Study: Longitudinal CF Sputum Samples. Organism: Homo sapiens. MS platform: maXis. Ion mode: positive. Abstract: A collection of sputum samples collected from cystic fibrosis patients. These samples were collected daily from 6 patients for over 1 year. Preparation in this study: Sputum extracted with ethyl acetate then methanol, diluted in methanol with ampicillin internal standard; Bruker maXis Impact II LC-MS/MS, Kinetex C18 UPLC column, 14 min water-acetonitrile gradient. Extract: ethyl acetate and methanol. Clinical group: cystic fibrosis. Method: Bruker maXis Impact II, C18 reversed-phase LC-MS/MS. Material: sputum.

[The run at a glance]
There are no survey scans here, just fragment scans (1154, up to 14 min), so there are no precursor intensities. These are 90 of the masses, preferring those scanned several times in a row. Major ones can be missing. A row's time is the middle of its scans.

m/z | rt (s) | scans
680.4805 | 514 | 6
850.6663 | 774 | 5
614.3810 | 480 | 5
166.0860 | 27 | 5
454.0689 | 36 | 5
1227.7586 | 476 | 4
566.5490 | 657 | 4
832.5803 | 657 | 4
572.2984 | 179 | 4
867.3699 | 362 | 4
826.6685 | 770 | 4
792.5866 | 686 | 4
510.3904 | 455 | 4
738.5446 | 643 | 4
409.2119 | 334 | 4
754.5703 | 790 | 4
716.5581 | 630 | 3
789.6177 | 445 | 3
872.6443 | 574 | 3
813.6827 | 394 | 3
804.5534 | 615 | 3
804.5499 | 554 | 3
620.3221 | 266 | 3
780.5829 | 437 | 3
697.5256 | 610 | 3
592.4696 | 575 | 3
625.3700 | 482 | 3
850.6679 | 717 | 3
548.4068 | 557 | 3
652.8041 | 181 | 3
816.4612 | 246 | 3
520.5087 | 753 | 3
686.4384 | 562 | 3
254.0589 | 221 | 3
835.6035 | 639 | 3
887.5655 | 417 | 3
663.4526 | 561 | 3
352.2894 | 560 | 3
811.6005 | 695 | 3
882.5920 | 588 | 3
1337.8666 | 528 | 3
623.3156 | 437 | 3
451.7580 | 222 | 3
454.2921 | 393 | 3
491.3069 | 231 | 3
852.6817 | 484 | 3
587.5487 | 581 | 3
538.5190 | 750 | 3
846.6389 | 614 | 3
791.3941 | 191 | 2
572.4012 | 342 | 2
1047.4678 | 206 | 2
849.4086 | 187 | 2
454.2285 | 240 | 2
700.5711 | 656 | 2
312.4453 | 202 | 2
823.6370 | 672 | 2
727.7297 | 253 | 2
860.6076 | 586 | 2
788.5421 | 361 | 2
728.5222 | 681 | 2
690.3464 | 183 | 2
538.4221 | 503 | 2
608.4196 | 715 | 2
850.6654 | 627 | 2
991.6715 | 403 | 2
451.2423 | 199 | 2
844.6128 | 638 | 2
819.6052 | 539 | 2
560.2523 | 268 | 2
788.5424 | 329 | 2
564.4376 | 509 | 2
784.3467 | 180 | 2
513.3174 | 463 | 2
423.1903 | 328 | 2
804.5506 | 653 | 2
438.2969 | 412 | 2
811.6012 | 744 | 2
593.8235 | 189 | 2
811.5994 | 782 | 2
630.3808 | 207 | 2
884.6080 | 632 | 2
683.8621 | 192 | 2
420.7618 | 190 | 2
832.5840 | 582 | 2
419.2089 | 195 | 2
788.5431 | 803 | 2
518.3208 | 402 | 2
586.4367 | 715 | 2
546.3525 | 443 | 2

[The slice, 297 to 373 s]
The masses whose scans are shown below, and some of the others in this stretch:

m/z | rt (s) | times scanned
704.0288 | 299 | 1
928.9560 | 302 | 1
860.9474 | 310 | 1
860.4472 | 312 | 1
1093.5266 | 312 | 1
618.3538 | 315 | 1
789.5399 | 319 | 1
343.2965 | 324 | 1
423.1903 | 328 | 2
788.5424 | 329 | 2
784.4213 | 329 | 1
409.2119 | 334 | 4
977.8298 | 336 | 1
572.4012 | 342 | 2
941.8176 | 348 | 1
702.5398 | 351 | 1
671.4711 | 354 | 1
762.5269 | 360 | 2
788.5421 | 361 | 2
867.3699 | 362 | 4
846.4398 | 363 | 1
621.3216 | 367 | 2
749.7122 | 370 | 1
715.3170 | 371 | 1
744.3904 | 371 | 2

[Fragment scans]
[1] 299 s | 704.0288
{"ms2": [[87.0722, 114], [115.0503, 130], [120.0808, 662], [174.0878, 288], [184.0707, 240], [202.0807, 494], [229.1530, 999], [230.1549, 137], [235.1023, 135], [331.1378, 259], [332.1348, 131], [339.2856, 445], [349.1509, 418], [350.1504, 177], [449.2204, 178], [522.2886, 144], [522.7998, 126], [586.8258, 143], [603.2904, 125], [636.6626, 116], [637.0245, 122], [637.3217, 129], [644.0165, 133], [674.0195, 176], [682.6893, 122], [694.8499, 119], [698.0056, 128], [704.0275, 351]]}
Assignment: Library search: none. Formula: undetermined. Mass differences fit CH2O to 674.0195. Low-mass fragments fit 120.0808 C8H10N+. Commonly read as 120.0808 (phenylalanine immonium), though other structures fit.

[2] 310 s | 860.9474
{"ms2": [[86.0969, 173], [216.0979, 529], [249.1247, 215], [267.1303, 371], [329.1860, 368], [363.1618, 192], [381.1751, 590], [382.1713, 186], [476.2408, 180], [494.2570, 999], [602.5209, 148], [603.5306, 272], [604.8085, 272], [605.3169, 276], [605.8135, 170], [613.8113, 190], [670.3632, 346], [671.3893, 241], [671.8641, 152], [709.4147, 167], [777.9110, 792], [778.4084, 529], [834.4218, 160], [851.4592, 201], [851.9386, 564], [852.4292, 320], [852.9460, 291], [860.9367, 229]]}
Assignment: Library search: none. Formula: undetermined. Low-mass fragments fit 86.0969 C5H12N+. Commonly read as 86.0969 (leucine or isoleucine immonium), though other structures fit.

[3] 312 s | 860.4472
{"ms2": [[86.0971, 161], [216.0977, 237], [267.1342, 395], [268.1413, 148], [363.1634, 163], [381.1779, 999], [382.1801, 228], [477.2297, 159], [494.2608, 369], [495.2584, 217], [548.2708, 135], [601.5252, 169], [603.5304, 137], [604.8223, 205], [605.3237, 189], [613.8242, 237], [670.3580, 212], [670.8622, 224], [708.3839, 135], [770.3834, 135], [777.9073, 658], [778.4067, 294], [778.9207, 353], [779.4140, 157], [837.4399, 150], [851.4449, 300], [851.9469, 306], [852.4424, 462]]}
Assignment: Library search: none. Formula: undetermined. Low-mass fragments fit 86.0971 C5H12N+. Commonly read as 86.0971 (leucine or isoleucine immonium), though other structures fit.

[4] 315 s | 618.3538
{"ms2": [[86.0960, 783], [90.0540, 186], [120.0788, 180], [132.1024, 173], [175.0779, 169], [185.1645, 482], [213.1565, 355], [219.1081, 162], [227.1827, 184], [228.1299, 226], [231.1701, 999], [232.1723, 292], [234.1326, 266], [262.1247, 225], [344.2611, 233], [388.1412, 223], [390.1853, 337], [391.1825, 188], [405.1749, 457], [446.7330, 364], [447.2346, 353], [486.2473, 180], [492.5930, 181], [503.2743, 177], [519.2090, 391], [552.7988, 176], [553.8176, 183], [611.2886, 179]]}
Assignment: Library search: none. Formula: undetermined. Low-mass fragments fit 132.1024 C6H14NO2+, 90.0540 C3H8NO2+, 86.0960 C5H12N+. Commonly read as 86.0960 (leucine or isoleucine immonium), though other structures fit.

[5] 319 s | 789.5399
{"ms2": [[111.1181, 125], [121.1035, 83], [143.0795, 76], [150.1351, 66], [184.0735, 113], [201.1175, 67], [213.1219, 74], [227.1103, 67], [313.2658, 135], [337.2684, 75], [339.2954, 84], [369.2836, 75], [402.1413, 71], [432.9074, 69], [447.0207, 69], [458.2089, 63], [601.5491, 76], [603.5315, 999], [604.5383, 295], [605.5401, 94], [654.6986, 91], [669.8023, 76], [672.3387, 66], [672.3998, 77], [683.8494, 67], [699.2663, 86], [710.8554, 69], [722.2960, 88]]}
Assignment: Assigned ions: 337.2684 C16H37N2O5+, 213.1219 C10H17N2O3+. A weak lead: PS 35:3, C41H74NO10P, [M+NH4]+.

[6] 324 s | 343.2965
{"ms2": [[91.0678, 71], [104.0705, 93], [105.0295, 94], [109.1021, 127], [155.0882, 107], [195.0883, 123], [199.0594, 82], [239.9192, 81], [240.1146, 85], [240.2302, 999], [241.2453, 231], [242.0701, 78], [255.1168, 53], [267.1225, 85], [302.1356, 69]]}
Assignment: Tentative composition C19H39N2O3+. Class: Carboxylic acids and derivatives.

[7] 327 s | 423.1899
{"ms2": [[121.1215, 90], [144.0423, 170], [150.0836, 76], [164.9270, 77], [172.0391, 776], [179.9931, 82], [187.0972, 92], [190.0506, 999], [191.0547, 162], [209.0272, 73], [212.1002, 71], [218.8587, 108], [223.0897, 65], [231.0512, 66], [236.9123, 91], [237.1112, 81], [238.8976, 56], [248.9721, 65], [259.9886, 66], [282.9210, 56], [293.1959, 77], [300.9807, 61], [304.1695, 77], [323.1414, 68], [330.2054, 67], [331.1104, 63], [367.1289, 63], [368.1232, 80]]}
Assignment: Ion C24H27N2O5+, likely [M+H]+ of C24H26N2O5; structure open.

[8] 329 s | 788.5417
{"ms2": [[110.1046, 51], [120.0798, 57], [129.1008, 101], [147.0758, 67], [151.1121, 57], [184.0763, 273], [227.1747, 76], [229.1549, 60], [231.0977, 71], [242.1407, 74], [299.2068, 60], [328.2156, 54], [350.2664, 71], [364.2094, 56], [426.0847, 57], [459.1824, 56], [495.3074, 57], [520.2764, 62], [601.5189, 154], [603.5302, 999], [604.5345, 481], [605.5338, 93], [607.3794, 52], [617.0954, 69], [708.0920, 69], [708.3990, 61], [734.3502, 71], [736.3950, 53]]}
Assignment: Assigned ions: 603.5302 C39H71O4+, 601.5189 C39H69O4+, 231.0977 C7H20O6P+. phosphatidylserine; PS 36:2; C42H78NO10P; [M+H]+.

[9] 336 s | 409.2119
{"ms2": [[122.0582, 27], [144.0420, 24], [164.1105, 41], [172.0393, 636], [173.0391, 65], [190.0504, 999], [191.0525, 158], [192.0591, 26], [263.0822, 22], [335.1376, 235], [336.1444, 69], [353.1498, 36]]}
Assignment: Ion C24H29N2O4+, likely [M+H]+ of C24H28N2O4; structure open. A better scan would help confirm this.

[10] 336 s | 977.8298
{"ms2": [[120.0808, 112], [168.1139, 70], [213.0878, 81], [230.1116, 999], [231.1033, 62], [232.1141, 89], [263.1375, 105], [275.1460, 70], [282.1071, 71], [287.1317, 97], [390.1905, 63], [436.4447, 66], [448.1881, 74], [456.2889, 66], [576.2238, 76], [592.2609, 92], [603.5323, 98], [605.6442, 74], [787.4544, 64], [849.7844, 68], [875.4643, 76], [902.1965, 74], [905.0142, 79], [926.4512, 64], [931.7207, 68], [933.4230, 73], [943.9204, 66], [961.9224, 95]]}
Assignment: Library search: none. Formula: undetermined. Low-mass fragments fit 120.0808 C8H10N+.

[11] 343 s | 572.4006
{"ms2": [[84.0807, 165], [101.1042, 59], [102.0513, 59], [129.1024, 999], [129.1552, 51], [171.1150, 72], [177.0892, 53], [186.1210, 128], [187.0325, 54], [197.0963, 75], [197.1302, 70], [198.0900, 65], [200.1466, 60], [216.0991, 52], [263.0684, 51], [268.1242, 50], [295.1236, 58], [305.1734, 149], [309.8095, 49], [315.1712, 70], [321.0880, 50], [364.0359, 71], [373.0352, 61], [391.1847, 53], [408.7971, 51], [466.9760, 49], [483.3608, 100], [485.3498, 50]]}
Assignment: Ion C28H54N5O7+, likely [M+H]+ of C28H53N5O7; structure open. Class: Polypeptides. A better scan would help confirm this.
Candidates for C28H53N5O7 [M+H]+, with the chance of each:
11% CCCCCCCCCCCCCC(=O)NCC(=O)NC(CCCCN)C(=O)NC(CO)C(=O)NC(C)C(=O)O (in silico)
89% other

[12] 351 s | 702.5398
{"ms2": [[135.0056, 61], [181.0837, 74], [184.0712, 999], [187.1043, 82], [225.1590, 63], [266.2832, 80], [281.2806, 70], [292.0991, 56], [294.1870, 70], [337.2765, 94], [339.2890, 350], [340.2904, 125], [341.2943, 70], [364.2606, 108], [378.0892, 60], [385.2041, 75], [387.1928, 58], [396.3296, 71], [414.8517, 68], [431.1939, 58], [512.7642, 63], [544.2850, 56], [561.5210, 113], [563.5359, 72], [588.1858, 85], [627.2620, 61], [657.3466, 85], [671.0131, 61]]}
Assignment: Tentative composition C39H77NO7P+. A better scan would help confirm this.

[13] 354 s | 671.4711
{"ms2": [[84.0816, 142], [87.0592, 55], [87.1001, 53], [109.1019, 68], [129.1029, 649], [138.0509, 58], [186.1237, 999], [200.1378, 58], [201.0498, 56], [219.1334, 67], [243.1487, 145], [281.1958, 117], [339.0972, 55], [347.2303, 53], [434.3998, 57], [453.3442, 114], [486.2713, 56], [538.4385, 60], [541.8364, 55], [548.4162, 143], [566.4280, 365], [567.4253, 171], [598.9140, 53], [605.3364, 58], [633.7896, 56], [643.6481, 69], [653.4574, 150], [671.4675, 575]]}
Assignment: Fragments: 567.4253 C29H55N6O5+, 566.4280 C30H56N5O5+, 186.1237 C8H16N3O2+, 129.1029 C6H13N2O+. Ion C33H63N6O8+, likely [M+H]+ of C33H62N6O8; structure open.

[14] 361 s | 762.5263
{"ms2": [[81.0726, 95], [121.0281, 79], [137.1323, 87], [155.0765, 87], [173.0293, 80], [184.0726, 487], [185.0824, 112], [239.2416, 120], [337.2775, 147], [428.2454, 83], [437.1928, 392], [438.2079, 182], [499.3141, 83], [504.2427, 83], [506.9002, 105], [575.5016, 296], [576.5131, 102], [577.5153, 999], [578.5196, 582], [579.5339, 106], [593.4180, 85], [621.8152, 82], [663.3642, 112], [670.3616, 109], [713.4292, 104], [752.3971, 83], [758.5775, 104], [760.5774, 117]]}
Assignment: Assigned ions: 577.5153 C37H69O4+, 437.1928 C19H34O9P+. phosphatidylserine; PS 34:1; C40H76NO10P; [M+H]+. Sum composition; the individual chains are not resolved.

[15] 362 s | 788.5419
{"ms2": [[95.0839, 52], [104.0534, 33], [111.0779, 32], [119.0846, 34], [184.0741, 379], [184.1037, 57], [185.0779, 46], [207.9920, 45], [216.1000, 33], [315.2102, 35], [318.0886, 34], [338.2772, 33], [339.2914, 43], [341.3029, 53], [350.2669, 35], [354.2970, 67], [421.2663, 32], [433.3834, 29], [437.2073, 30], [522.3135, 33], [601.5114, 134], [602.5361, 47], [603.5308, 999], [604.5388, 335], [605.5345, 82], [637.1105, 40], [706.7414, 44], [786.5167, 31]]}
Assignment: Peaks explained: 604.5388 C35H75NO4P+, 603.5308 C39H71O4+, 354.2970 C21H40NO3+. PS 36:2, C42H78NO10P, [M+H]+; phosphatidylserine by its class-specific fragments.

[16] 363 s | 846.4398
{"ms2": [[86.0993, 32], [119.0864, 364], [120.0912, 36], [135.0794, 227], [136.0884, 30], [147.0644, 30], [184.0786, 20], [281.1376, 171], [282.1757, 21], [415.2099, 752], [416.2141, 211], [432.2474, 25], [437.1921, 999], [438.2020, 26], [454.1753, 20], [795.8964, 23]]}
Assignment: Tentatively Austinoneol, C=C1C2(C)CC3=C(C)C4(C=CC(=O)OC4(C)C)CCC3(C)C1(C(=O)OC)C(=O)C2O or a related isomer (C24H30O6, [2M+NH4]+). Another ion of the same compound would help confirm this.

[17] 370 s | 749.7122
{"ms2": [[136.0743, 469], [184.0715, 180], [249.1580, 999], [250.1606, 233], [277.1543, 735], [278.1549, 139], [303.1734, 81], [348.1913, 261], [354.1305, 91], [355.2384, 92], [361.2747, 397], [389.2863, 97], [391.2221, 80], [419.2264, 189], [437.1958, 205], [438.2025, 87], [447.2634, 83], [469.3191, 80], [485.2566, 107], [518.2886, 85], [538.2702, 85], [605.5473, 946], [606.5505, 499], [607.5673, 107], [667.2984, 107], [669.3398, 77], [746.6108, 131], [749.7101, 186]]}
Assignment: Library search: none. Tentative formulas, best first: C47H93N2O4+ 0.56.

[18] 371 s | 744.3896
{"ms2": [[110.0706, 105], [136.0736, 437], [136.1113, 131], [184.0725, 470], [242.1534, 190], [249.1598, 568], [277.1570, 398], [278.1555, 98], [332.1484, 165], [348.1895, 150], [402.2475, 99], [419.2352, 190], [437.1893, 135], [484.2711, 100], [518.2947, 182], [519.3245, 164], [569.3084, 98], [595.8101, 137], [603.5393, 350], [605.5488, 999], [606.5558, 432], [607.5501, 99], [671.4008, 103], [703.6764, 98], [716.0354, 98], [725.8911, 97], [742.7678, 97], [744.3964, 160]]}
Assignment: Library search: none. Formula: undetermined. Low-mass fragments fit 136.1113 C9H14N+, 110.0706 C5H8N3+.

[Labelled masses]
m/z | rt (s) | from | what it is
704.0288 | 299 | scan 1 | not assigned
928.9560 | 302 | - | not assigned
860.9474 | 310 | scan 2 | not assigned
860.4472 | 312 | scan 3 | not assigned
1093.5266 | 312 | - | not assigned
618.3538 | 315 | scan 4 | not assigned
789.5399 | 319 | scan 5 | tentatively PS 35:3, C41H74NO10P [M+NH4]+
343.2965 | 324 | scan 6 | tentatively C19H39N2O3+
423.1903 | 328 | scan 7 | probably C24H26N2O5 [M+H]+
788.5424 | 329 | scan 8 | PS 36:2, C42H78NO10P [M+H]+
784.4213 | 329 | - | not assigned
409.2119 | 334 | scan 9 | probably C24H28N2O4 [M+H]+
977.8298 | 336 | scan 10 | not assigned
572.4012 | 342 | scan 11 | probably C28H53N5O7 [M+H]+
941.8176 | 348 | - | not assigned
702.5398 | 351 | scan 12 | tentatively C39H77NO7P+
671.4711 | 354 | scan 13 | probably C33H62N6O8 [M+H]+
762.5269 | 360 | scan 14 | PS 34:1, C40H76NO10P [M+H]+
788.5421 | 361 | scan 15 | PS 36:2, C42H78NO10P [M+H]+
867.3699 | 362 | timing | probably [2M+K]+ of the molecule that gives 846.4398 (tentatively Austinoneol or an isomer)
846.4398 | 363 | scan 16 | tentatively Austinoneol or an isomer, C24H30O6 [2M+NH4]+
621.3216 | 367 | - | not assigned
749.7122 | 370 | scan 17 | not assigned
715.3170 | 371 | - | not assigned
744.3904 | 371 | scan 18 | not assigned

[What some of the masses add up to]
- At 363 s, 2 masses probably come from one molecule, tentatively Austinoneol or an isomer (C24H30O6): 846.4398 [2M+NH4]+ and 867.3699 [2M+K]+.